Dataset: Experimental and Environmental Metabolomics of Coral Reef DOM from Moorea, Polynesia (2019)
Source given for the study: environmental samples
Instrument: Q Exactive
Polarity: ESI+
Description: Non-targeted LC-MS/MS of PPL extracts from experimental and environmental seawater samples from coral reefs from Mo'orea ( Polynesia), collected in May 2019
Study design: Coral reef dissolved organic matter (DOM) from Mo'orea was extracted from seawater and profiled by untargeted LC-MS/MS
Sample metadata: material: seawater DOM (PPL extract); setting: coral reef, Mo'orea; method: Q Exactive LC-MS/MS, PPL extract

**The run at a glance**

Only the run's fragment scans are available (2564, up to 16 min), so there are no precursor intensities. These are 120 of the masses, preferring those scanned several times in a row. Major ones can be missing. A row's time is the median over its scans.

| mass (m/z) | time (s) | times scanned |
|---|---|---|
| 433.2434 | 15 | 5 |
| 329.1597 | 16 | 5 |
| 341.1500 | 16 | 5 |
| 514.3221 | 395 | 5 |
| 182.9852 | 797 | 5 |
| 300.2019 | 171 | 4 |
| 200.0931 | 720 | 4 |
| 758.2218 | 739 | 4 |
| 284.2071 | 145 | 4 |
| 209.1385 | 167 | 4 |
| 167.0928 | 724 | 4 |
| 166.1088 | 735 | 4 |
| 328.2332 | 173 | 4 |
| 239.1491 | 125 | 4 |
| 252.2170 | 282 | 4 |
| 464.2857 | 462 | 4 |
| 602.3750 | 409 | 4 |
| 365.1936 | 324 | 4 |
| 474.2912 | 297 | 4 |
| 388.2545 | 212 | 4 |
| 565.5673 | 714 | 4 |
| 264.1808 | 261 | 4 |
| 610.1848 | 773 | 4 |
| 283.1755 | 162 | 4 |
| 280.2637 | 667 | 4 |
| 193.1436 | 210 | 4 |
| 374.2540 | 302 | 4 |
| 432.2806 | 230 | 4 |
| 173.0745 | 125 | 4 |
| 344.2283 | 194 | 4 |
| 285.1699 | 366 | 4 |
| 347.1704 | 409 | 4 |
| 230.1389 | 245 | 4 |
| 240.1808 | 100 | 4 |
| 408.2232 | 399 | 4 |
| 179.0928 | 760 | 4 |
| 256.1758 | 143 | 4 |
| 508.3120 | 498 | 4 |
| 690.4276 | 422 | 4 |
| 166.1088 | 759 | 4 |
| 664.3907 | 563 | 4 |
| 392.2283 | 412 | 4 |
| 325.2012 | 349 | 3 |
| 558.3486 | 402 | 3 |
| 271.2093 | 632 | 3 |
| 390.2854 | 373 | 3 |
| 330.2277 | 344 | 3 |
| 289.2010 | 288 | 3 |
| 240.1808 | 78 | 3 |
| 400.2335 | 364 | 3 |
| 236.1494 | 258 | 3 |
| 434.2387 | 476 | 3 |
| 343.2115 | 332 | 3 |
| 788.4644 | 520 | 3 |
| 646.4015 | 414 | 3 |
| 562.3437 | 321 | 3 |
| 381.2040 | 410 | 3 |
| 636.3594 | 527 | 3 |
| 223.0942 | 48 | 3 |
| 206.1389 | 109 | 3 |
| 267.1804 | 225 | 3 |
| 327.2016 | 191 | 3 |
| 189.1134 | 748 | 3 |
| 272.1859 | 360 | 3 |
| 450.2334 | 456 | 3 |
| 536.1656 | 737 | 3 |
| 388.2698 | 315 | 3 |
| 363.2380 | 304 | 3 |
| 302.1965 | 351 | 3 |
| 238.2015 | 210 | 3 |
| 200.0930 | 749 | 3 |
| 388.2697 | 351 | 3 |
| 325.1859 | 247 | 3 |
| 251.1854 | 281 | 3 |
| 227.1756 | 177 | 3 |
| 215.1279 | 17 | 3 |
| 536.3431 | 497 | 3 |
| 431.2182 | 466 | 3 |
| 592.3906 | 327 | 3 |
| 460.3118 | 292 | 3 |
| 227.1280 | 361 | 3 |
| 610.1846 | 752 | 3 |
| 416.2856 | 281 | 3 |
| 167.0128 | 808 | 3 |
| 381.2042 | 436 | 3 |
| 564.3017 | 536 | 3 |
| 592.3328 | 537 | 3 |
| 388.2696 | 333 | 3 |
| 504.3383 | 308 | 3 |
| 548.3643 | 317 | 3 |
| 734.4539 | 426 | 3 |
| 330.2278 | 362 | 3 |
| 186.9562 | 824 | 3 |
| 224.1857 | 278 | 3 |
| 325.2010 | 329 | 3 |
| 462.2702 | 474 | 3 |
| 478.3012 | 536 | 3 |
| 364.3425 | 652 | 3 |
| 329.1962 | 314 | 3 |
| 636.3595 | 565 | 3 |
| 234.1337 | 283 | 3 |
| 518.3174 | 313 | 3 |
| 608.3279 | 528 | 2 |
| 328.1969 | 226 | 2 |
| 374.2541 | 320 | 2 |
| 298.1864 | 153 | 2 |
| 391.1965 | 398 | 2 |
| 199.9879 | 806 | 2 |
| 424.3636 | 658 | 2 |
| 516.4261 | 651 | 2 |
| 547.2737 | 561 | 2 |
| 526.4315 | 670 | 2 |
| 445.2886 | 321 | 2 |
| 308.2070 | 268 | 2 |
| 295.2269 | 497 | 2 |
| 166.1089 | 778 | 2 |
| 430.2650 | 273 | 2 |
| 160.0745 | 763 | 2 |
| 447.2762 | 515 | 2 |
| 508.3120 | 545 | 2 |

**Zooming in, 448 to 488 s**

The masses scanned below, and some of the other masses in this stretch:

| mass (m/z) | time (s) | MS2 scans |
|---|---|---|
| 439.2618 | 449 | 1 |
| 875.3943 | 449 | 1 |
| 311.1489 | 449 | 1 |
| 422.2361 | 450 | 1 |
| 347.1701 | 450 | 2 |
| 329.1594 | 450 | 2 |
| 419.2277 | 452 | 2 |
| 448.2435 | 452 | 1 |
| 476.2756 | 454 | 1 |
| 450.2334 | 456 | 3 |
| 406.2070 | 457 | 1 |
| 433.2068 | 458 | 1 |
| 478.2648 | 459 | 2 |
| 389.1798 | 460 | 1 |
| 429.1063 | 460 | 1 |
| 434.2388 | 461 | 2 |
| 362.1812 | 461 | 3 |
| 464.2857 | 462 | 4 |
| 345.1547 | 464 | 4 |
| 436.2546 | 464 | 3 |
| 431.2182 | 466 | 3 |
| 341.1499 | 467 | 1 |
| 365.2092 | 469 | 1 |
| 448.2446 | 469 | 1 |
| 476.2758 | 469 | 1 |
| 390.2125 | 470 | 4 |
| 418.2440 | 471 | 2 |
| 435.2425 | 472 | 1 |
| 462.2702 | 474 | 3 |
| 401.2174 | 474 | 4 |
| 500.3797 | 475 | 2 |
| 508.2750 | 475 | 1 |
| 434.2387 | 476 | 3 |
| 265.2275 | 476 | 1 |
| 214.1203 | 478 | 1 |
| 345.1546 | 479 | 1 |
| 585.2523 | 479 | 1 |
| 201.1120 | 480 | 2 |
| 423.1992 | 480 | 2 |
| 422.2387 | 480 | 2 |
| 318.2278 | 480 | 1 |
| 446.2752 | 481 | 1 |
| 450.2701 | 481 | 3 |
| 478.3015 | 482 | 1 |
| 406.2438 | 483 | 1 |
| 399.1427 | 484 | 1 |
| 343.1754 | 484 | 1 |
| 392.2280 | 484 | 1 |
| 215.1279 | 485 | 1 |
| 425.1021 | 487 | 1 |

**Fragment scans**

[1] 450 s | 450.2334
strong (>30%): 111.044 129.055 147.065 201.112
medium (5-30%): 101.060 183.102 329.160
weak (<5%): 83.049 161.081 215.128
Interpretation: Ion C20H36NO10+, likely [M+NH4]+ of C20H32O10; structure open. (p = 0.97).
Peaks: 83.049 C5H7O+; 101.060 C5H9O2+; 111.044 C6H7O2+; 147.065 C6H11O4+; 183.102 C10H15O3+; 201.112 C10H17O4+; 215.128 C11H19O4+; 329.160 C16H25O7+

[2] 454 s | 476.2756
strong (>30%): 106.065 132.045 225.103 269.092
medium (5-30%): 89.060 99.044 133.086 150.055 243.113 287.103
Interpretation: Ion formula probably C25H38N3O6+. (p = 0.58).
Peaks: 99.044 C5H7O2+; 106.065 C7H8N+; 132.045 C8H6NO+; 150.055 C8H8NO2+; 225.103 C14H13N2O+; 243.113 C14H15N2O2+; 287.103 C15H15N2O4+
Chance of each structure for C25H37N3O6 [M+H]+: NC(=O)Nc1cccc(COCCOCCCCCCNCC(O)c2ccc(O)c(CO)c2)c1 (0.20); something else (0.80)

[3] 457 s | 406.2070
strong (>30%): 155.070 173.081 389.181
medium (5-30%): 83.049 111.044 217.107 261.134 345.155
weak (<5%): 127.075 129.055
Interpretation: Tentatively 1,4,7,14,17-pentaoxacyclotricosane-8,13,18,23-tetrone, O=C1CCCCC(=O)OCCOC(=O)CCCCC(=O)OCCOCCO1 (C18H28O9, [M+NH4]+). (p = 0.64). Class: Carboxylic acids and derivatives.
Peaks: 83.049 C5H7O+; 111.044 C6H7O2+; 155.070 C8H11O3+; 173.081 C8H13O4+; 217.107 C10H17O5+; 261.134 C12H21O6+; 345.155 C16H25O8+ (C2H7NO lost); 389.181 C18H29O9+ (NH3 lost)
Chance of each structure for C18H28O9 [M+NH4]+: 1,4,7,14,17-pentaoxacyclotricosane-8,13,18,23-tetrone, O=C1CCCCC(=O)OCCOC(=O)CCCCC(=O)OCCOCCO1 (0.64); something else (0.36)

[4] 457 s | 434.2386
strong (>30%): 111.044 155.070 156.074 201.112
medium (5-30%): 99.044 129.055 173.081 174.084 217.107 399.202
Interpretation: Ion formula probably C20H36NO9+. (p = 0.55).
Peaks: 99.044 C5H7O2+; 111.044 C6H7O2+; 155.070 C8H11O3+; 173.081 C8H13O4+; 201.112 C10H17O4+; 217.107 C10H17O5+; 399.202 C20H31O8+ (H2O + NH3 lost)

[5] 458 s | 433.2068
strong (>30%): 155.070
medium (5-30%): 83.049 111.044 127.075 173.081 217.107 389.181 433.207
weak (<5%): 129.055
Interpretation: The ion is C20H33O10+. (p = 0.94). Class: Carboxylic acids and derivatives.
Peaks: 83.049 C5H7O+; 111.044 C6H7O2+; 127.075 C7H11O2+; 155.070 C8H11O3+; 173.081 C8H13O4+; 217.107 C10H17O5+; 389.181 C18H29O9+ (C2H4O lost); 433.207 C20H33O10+ (precursor)

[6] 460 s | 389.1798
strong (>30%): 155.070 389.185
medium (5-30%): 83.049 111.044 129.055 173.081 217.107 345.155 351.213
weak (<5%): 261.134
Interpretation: Appears at about the same time as scan 3, and the two masses fit one molecule, C18H28O9, as [M+NH4]+ there and [M+H]+ here. Tentatively 1,4,7,14,17-pentaoxacyclotricosane-8,13,18,23-tetrone, O=C1CCCCC(=O)OCCOC(=O)CCCCC(=O)OCCOCCO1 (C18H28O9, [M+H]+). (p = 0.62).
Peaks: 83.049 C5H7O+; 111.044 C6H7O2+; 155.070 C8H11O3+; 173.081 C8H13O4+; 217.107 C10H17O5+; 261.134 C12H21O6+; 345.155 C16H25O8+ (C2H4O lost); 389.185 C18H29O9+ (precursor)
Chance of each structure for C18H28O9 [M+H]+: 1,4,7,14,17-pentaoxacyclotricosane-8,13,18,23-tetrone, O=C1CCCCC(=O)OCCOC(=O)CCCCC(=O)OCCOCCO1 (0.62); something else (0.38)

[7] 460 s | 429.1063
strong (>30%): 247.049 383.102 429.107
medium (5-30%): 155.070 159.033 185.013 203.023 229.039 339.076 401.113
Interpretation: Losses from the precursor: CO to 401.113. Small ions: 155.070 C8H11O3+.

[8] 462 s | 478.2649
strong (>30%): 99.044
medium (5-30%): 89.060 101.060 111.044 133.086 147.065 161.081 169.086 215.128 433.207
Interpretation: Ion formula probably C22H40NO10+. This scan alone may not settle the call. (p = 0.59).
Peaks: 89.060 C4H9O2+; 99.044 C5H7O2+; 101.060 C5H9O2+; 111.044 C6H7O2+; 133.086 C6H13O3+; 147.065 C6H11O4+; 161.081 C7H13O4+; 169.086 C9H13O3+; 215.128 C11H19O4+; 433.207 C20H33O10+ (C2H7N lost)

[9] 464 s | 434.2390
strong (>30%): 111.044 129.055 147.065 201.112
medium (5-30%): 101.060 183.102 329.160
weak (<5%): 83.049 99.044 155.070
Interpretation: Ion C20H36NO9+, likely [M+NH4]+ of C20H32O9; structure open. (p = 0.96).
Peaks: 99.044 C5H7O2+; 101.060 C5H9O2+; 111.044 C6H7O2+; 147.065 C6H11O4+; 155.070 C8H11O3+; 183.102 C10H15O3+; 201.112 C10H17O4+; 329.160 C16H25O7+

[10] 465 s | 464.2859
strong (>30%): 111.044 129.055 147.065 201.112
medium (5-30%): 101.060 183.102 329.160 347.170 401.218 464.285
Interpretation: Ion C22H42NO9+, likely [M+NH4]+ of C22H38O9; structure open. (p = 0.83).
Peaks: 101.060 C5H9O2+; 111.044 C6H7O2+; 147.065 C6H11O4+; 183.102 C10H15O3+; 201.112 C10H17O4+; 347.170 C16H27O8+; 401.218 C20H33O8+; 464.285 C22H42NO9+ (precursor)

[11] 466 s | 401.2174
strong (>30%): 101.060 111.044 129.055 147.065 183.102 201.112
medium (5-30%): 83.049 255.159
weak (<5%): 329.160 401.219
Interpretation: The ion is C20H33O8+. (p = 1.00). Class: Carboxylic acids and derivatives.
Peaks: 83.049 C5H7O+; 101.060 C5H9O2+; 111.044 C6H7O2+; 147.065 C6H11O4+; 183.102 C10H15O3+; 201.112 C10H17O4+; 255.159 C14H23O4+; 401.219 C20H33O8+ (precursor)

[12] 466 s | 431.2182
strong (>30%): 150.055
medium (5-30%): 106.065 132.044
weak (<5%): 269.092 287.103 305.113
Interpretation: Ion C23H31N2O6+, likely [M+H]+ of C23H30N2O6; structure open. (p = 0.93). Class: Benzene and substituted derivatives.
Peaks: 106.065 C7H8N+; 132.044 C8H6NO+; 150.055 C8H8NO2+
Chance of each structure for C23H30N2O6 [M+H]+: O=C(Nc1ccc(Cc2ccc(NC(=O)OCCCCO)cc2)cc1)OCCCCO (0.11); CC(C)(CO)OC(=O)Nc1ccc(Cc2ccc(NC(=O)OC(C)(C)CO)cc2)cc1 (in silico) (0.03); something else (0.86)

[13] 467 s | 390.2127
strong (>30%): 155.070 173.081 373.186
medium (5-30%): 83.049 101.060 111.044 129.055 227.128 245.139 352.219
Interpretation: Ion C18H32NO8+, likely [M+NH4]+ of C18H28O8; structure open. (p = 1.00). Class: Carboxylic acids and derivatives.
Peaks: 83.049 C5H7O+; 101.060 C5H9O2+; 111.044 C6H7O2+; 155.070 C8H11O3+; 173.081 C8H13O4+; 227.128 C12H19O4+; 245.139 C12H21O5+; 373.186 C18H29O8+ (NH3 lost)
Chance of each structure for C18H28O8 [M+NH4]+: O=C1CCCCC(=O)OCCOC(=O)CCCCC(=O)OCCCCO1 (in silico) (0.11); something else (0.89)

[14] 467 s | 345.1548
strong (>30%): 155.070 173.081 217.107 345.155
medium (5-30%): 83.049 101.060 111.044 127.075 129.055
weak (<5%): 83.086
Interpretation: The ion is C16H25O8+. (p = 0.92).
Peaks: 83.049 C5H7O+; 101.060 C5H9O2+; 111.044 C6H7O2+; 127.075 C7H11O2+; 155.070 C8H11O3+; 173.081 C8H13O4+; 217.107 C10H17O5+; 345.155 C16H25O8+ (precursor)

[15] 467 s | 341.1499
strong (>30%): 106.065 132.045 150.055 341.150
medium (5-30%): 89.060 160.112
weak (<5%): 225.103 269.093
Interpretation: Ion C19H21N2O4+, likely [M+H]+ of C19H20N2O4; structure open. (p = 0.76).
Peaks: 106.065 C7H8N+; 132.045 C8H6NO+; 150.055 C8H8NO2+; 160.112 C11H14N+; 269.093 C15H13N2O3+ (C4H8O lost); 341.150 C19H21N2O4+ (precursor)

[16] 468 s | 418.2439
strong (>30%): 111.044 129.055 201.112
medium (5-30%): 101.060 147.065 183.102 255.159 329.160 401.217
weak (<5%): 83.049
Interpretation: [M+NH4]+ of C20H32O8. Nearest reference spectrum (AA-BD)2 cylic, O=C1CCCCC(=O)OCCCCOC(=O)CCCCC(=O)OCCCCO1; the fit is partial, so an isomer is as likely.
Peaks: 83.049 C5H7O+; 101.060 C5H9O2+; 111.044 C6H7O2+; 147.065 C6H11O4+; 183.102 C10H15O3+; 201.112 C10H17O4+; 255.159 C14H23O4+; 401.217 C20H33O8+ (NH3 lost)

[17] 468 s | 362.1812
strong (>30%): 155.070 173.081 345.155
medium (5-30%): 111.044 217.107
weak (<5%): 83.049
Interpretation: Ion C16H28NO8+, likely [M+NH4]+ of C16H24O8; structure open. (p = 0.99).
Peaks: 111.044 C6H7O2+; 155.070 C8H11O3+; 173.081 C8H13O4+; 217.107 C10H17O5+; 345.155 C16H25O8+ (NH3 lost)
Chance of each structure for C16H24O8 [M+NH4]+: 1,4,11,14-tetraoxacycloicosane-5,10,15,20-tetrone, O=C1CCCCC(=O)OCCOC(=O)CCCCC(=O)OCCO1 (0.44); 1,6,11,16-tetraoxacycloicosane-2,5,12,15-tetrone, O=C1CCC(=O)OCCCCOC(=O)CCC(=O)OCCCCO1 (0.03); something else (0.53)

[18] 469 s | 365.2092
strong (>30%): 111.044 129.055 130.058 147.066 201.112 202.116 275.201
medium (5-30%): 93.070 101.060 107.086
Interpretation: Ion formula probably C22H30NaO3+. This ion alone may not settle the call. (p = 0.76).
Peaks: 93.070 C7H9+; 101.060 C5H9O2+; 107.086 C8H11+; 111.044 C6H7O2+; 275.201 C18H27O2+ (C4H3NaO lost)

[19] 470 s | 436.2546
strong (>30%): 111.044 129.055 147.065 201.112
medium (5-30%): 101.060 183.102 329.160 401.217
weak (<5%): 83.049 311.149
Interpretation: Tentatively (AA-BD)2 linear, O=C(O)CCCCC(=O)OCCCCOC(=O)CCCCC(=O)OCCCCO (C20H34O9, [M+NH4]+). (p = 0.63).
Peaks: 83.049 C5H7O+; 101.060 C5H9O2+; 111.044 C6H7O2+; 147.065 C6H11O4+; 183.102 C10H15O3+; 201.112 C10H17O4+; 401.217 C20H33O8+ (H2O + NH3 lost)
Chance of each structure for C20H34O9 [M+NH4]+: (AA-BD)2 linear, O=C(O)CCCCC(=O)OCCCCOC(=O)CCCCC(=O)OCCCCO (0.63); something else (0.37)

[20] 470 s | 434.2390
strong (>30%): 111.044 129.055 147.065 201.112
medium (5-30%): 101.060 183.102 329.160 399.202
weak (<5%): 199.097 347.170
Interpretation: Ion C20H36NO9+, likely [M+NH4]+ of C20H32O9; structure open. (p = 0.97).
Peaks: 101.060 C5H9O2+; 111.044 C6H7O2+; 147.065 C6H11O4+; 183.102 C10H15O3+; 199.097 C10H15O4+; 201.112 C10H17O4+; 329.160 C16H25O7+; 399.202 C20H31O8+ (H2O + NH3 lost)

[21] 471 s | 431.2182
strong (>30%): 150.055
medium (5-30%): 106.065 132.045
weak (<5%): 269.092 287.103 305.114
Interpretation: Ion C23H31N2O6+, likely [M+H]+ of C23H30N2O6; structure open. (p = 0.93). Class: Benzene and substituted derivatives.
Peaks: 106.065 C7H8N+; 132.045 C8H6NO+; 150.055 C8H8NO2+; 269.092 C15H13N2O3+; 305.114 C15H17N2O5+
Chance of each structure for C23H30N2O6 [M+H]+: O=C(Nc1ccc(Cc2ccc(NC(=O)OCCCCO)cc2)cc1)OCCCCO (0.11); CC(C)(CO)OC(=O)Nc1ccc(Cc2ccc(NC(=O)OC(C)(C)CO)cc2)cc1 (in silico) (0.03); something else (0.86)

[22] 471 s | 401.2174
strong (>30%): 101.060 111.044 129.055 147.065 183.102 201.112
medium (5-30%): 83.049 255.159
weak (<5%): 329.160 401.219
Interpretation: The ion is C20H33O8+. (p = 1.00).
Peaks: 83.049 C5H7O+; 101.060 C5H9O2+; 111.044 C6H7O2+; 147.065 C6H11O4+; 183.102 C10H15O3+; 201.112 C10H17O4+; 255.159 C14H23O4+; 401.219 C20H33O8+ (precursor)

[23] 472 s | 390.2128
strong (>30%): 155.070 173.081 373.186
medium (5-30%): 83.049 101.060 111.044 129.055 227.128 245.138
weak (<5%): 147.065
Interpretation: Ion C18H32NO8+, likely [M+NH4]+ of C18H28O8; structure open. (p = 1.00).
Peaks: 83.049 C5H7O+; 101.060 C5H9O2+; 111.044 C6H7O2+; 147.065 C6H11O4+; 155.070 C8H11O3+; 173.081 C8H13O4+; 227.128 C12H19O4+; 245.138 C12H21O5+; 373.186 C18H29O8+ (NH3 lost)
Chance of each structure for C18H28O8 [M+NH4]+: O=C1CCCCC(=O)OCCOC(=O)CCCCC(=O)OCCCCO1 (in silico) (0.11); something else (0.89)

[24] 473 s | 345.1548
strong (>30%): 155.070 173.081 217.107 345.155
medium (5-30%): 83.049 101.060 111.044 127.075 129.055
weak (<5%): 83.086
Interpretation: The ion is C16H25O8+. (p = 0.99).
Peaks: 83.049 C5H7O+; 101.060 C5H9O2+; 111.044 C6H7O2+; 127.075 C7H11O2+; 155.070 C8H11O3+; 173.081 C8H13O4+; 217.107 C10H17O5+; 345.155 C16H25O8+ (precursor)

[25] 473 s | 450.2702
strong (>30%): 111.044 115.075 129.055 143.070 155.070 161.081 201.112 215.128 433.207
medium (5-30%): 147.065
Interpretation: The ion is C21H40NO9+. (p = 1.00).
Peaks: 111.044 C6H7O2+; 115.075 C6H11O2+; 143.070 C7H11O3+; 147.065 C6H11O4+; 155.070 C8H11O3+; 161.081 C7H13O4+; 201.112 C10H17O4+; 215.128 C11H19O4+

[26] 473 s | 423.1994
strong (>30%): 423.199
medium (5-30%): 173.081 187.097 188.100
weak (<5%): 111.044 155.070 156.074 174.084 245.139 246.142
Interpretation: The ion is C20H32NaO8+. This ion alone may not settle the call. (p = 0.97).
Peaks: 111.044 C6H7O2+; 155.070 C8H11O3+; 173.081 C8H13O4+; 187.097 C9H15O4+; 245.139 C12H21O5+; 423.199 C20H32NaO8+ (precursor)

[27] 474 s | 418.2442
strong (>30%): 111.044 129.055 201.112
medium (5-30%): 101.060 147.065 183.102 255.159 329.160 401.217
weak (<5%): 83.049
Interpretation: [M+NH4]+ of C20H32O8. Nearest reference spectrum (AA-BD)2 cylic, O=C1CCCCC(=O)OCCCCOC(=O)CCCCC(=O)OCCCCO1; the fit is partial, so an isomer is as likely.
Peaks: 83.049 C5H7O+; 101.060 C5H9O2+; 111.044 C6H7O2+; 147.065 C6H11O4+; 183.102 C10H15O3+; 201.112 C10H17O4+; 255.159 C14H23O4+; 401.217 C20H33O8+ (NH3 lost)

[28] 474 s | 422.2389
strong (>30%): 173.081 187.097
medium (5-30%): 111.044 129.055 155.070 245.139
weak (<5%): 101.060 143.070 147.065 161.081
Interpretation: Ion C19H36NO9+, likely [M+NH4]+ of C19H32O9; structure open. (p = 0.98).
Peaks: 101.060 C5H9O2+; 111.044 C6H7O2+; 143.070 C7H11O3+; 155.070 C8H11O3+; 173.081 C8H13O4+; 187.097 C9H15O4+; 245.139 C12H21O5+

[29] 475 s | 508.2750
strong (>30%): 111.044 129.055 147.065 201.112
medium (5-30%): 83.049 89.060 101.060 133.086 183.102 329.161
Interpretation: Ion C23H42NO11+, likely [M+NH4]+ of C23H38O11; structure open. (p = 0.92).
Peaks: 83.049 C5H7O+; 89.060 C4H9O2+; 101.060 C5H9O2+; 111.044 C6H7O2+; 133.086 C6H13O3+; 147.065 C6H11O4+; 183.102 C10H15O3+; 201.112 C10H17O4+; 329.161 C16H25O7+

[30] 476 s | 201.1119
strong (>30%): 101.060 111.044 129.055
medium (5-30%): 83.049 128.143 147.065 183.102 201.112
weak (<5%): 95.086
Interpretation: The ion is C10H17O4+. May be an in-source fragment. (p = 1.00).
Peaks: 83.049 C5H7O+; 101.060 C5H9O2+; 111.044 C6H7O2+ (C4H10O2 lost); 147.065 C6H11O4+ (C4H6 lost); 183.102 C10H15O3+ (H2O lost); 201.112 C10H17O4+ (precursor)

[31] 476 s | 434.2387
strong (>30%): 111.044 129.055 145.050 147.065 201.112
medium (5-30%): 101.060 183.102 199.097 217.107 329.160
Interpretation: Ion C20H36NO9+, likely [M+NH4]+ of C20H32O9; structure open. (p = 0.95).
Peaks: 101.060 C5H9O2+; 111.044 C6H7O2+; 145.050 C6H9O4+; 147.065 C6H11O4+; 183.102 C10H15O3+; 199.097 C10H15O4+; 201.112 C10H17O4+; 217.107 C10H17O5+; 329.160 C16H25O7+

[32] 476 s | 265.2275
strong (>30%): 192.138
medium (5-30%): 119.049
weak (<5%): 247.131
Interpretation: Level 4: C16H28N2O | [M+H]+.
Peaks: 119.049 C8H7O+; 192.138 C12H18NO+ (C4H11N lost)

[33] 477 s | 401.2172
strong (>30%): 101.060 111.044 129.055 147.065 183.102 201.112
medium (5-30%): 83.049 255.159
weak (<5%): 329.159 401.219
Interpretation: The ion is C20H33O8+. (p = 1.00).
Peaks: 83.049 C5H7O+; 101.060 C5H9O2+; 111.044 C6H7O2+; 147.065 C6H11O4+; 183.102 C10H15O3+; 201.112 C10H17O4+; 255.159 C14H23O4+; 401.219 C20H33O8+ (precursor)

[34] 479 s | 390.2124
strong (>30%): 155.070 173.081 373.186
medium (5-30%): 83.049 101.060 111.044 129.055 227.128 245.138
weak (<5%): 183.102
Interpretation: Ion C18H32NO8+, likely [M+NH4]+ of C18H28O8; structure open. (p = 1.00). Class: Carboxylic acids and derivatives.
Peaks: 83.049 C5H7O+; 101.060 C5H9O2+; 111.044 C6H7O2+; 155.070 C8H11O3+; 173.081 C8H13O4+; 183.102 C10H15O3+; 227.128 C12H19O4+; 245.138 C12H21O5+; 373.186 C18H29O8+ (NH3 lost)
Chance of each structure for C18H28O8 [M+NH4]+: O=C1CCCCC(=O)OCCOC(=O)CCCCC(=O)OCCCCO1 (in silico) (0.11); something else (0.89)

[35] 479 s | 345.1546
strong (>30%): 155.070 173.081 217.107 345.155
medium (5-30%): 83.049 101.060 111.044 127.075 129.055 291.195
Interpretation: The ion is C16H25O8+. (p = 0.99).
Peaks: 83.049 C5H7O+; 101.060 C5H9O2+; 111.044 C6H7O2+; 127.075 C7H11O2+; 155.070 C8H11O3+; 173.081 C8H13O4+; 217.107 C10H17O5+; 345.155 C16H25O8+ (precursor)

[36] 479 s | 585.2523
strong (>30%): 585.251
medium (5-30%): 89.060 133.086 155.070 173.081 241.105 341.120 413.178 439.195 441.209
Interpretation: Ion C26H42NaO13+, likely [M+Na]+ of C26H42O13; structure open. (p = 0.94).
Peaks: 89.060 C4H9O2+; 133.086 C6H13O3+; 155.070 C8H11O3+; 173.081 C8H13O4+; 241.105 C10H18NaO5+; 341.120 C14H22NaO8+; 413.178 C18H30NaO9+; 439.195 C20H32NaO9+; 441.209 C20H34NaO9+; 585.251 C26H42NaO13+ (precursor)

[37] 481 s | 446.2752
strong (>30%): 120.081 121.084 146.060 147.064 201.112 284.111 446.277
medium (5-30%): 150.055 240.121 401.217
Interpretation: Ion formula probably C22H40NO8+. This ion alone may not settle the call. (p = 0.78).
Peaks: 120.081 C8H10N+; 146.060 C9H8NO+; 150.055 C8H8NO2+; 201.112 C10H17O4+; 401.217 C20H33O8+ (C2H7N lost); 446.277 C22H40NO8+ (precursor)

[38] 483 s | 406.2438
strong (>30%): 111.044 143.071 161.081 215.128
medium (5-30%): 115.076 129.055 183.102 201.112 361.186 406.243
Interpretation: The ion is C19H36NO8+. (p = 0.97).
Peaks: 111.044 C6H7O2+; 115.076 C6H11O2+; 143.071 C7H11O3+; 161.081 C7H13O4+; 183.102 C10H15O3+; 201.112 C10H17O4+; 215.128 C11H19O4+; 361.186 C17H29O8+ (C2H7N lost); 406.243 C19H36NO8+ (precursor)

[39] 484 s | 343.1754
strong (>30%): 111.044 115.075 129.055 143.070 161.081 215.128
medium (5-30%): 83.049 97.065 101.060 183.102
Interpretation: The ion is C17H27O7+. (p = 0.98).
Peaks: 83.049 C5H7O+; 97.065 C6H9O+; 101.060 C5H9O2+; 111.044 C6H7O2+; 115.075 C6H11O2+; 143.070 C7H11O3+; 161.081 C7H13O4+; 183.102 C10H15O3+; 215.128 C11H19O4+

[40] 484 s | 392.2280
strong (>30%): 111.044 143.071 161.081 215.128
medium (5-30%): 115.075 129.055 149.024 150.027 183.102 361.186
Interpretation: Ion C18H34NO8+, likely [M+NH4]+ of C18H30O8; structure open. (p = 0.98).
Peaks: 111.044 C6H7O2+; 115.075 C6H11O2+; 143.071 C7H11O3+; 149.024 C8H5O3+; 161.081 C7H13O4+; 183.102 C10H15O3+; 215.128 C11H19O4+; 361.186 C17H29O8+ (CH5N lost)
Chance of each structure for C18H30O8 [M+NH4]+: COC(=O)CCCCC(=O)OCCCCOC(=O)CCCCC(=O)OC (0.16); something else (0.84)

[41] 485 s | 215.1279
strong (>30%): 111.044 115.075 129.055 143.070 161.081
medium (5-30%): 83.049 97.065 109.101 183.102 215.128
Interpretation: The ion is C11H19O4+. (p = 1.00).
Peaks: 83.049 C5H7O+; 97.065 C6H9O+; 109.101 C8H13+; 111.044 C6H7O2+; 115.075 C6H11O2+; 143.070 C7H11O3+ (C4H8O lost); 161.081 C7H13O4+ (C4H6 lost); 183.102 C10H15O3+ (CH4O lost); 215.128 C11H19O4+ (precursor)

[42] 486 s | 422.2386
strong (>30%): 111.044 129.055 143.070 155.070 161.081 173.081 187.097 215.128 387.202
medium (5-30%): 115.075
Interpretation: Ion C19H36NO9+, likely [M+NH4]+ of C19H32O9; structure open. (p = 0.99).
Peaks: 111.044 C6H7O2+; 115.075 C6H11O2+; 143.070 C7H11O3+; 155.070 C8H11O3+; 161.081 C7H13O4+; 173.081 C8H13O4+; 187.097 C9H15O4+; 215.128 C11H19O4+; 387.202 C19H31O8+ (H2O + NH3 lost)

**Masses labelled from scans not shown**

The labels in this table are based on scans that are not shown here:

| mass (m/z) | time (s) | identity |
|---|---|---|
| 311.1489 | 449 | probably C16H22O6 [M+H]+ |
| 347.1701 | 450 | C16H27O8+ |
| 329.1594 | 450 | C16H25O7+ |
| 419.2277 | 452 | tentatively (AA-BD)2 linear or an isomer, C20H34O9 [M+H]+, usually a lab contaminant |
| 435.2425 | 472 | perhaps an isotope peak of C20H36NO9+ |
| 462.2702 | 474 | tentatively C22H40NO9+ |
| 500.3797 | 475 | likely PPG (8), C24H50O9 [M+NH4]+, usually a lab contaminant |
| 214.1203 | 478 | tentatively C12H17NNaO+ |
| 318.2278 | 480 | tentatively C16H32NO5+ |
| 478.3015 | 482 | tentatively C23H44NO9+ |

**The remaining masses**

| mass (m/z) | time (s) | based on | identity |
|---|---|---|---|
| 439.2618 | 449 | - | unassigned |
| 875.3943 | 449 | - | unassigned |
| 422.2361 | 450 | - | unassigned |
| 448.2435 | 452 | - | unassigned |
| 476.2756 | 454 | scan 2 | tentatively C25H38N3O6+ |
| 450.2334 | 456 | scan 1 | probably C20H32O10 [M+NH4]+ |
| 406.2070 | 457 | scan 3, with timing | probably [M+NH4]+ of the molecule that gives 389.1798 (C18H28O9), usually a lab contaminant |
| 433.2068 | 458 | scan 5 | C20H33O10+ |
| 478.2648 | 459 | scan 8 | tentatively C22H40NO10+ |
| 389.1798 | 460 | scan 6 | tentatively 1,4,7,14,17-pentaoxacyclotricosane-8,13,18,23-tetrone, C18H28O9 [M+H]+, usually a lab contaminant |
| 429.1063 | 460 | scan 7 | unassigned |
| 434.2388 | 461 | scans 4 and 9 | probably C20H32O9 [M+NH4]+ |
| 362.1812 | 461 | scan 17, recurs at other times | probably C16H24O8 [M+NH4]+ (perhaps background, or a peak's tail) |
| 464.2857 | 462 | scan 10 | probably C22H38O9 [M+NH4]+ |
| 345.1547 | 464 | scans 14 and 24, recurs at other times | C16H25O8+ (perhaps background, or a peak's tail) |
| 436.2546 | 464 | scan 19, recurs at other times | tentatively (AA-BD)2 linear, C20H34O9 [M+NH4]+, usually a lab contaminant (perhaps background, or a peak's tail) |
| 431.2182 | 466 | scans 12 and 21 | probably C23H30N2O6 [M+H]+ |
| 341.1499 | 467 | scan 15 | probably C19H20N2O4 [M+H]+ |
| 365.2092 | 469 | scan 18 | tentatively C22H30NaO3+ |
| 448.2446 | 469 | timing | probably [M+NH4]+ of the molecule that gives 431.2182 (C23H30N2O6) |
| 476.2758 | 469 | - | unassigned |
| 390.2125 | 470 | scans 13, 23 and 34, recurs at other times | probably C18H28O8 [M+NH4]+ (perhaps background, or a peak's tail) |
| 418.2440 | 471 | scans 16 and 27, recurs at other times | tentatively (AA-BD)2 cylic or an isomer, C20H32O8 [M+NH4]+, usually a lab contaminant (perhaps background, or a peak's tail) |
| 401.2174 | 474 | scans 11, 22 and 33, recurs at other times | C20H33O8+ (perhaps background, or a peak's tail) |
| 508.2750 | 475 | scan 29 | probably C23H38O11 [M+NH4]+ |
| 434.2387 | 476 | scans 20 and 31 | probably C20H32O9 [M+NH4]+ |
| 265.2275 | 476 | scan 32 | probably C16H28N2O [M+H]+ |
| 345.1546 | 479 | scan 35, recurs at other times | C16H25O8+ (perhaps background, or a peak's tail) |
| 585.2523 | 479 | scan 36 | probably C26H42O13 [M+Na]+ |
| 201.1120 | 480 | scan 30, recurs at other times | C10H17O4+ (perhaps background, or a peak's tail) |
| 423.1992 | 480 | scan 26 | probably C20H32NaO8+ |
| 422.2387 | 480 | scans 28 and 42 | probably C19H32O9 [M+NH4]+ |
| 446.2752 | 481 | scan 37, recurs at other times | tentatively C22H40NO8+ (perhaps background, or a peak's tail) |
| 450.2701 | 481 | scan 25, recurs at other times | C21H40NO9+ (perhaps background, or a peak's tail) |
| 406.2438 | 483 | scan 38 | C19H36NO8+ |
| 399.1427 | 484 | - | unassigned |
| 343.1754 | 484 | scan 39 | C17H27O7+ |
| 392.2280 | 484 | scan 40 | probably C18H30O8 [M+NH4]+ |
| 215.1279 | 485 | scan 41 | C11H19O4+ |
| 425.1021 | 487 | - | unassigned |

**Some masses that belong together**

- At 460 s, 2 masses probably come from one molecule, tentatively 1,4,7,14,17-pentaoxacyclotricosane-8,13,18,23-tetrone (C18H28O9), usually a lab contaminant: 389.1798 [M+H]+ and 406.2070 [M+NH4]+.
- At 466 s, 2 masses probably come from one molecule, C23H30N2O6: 431.2182 [M+H]+ and 448.2446 [M+NH4]+.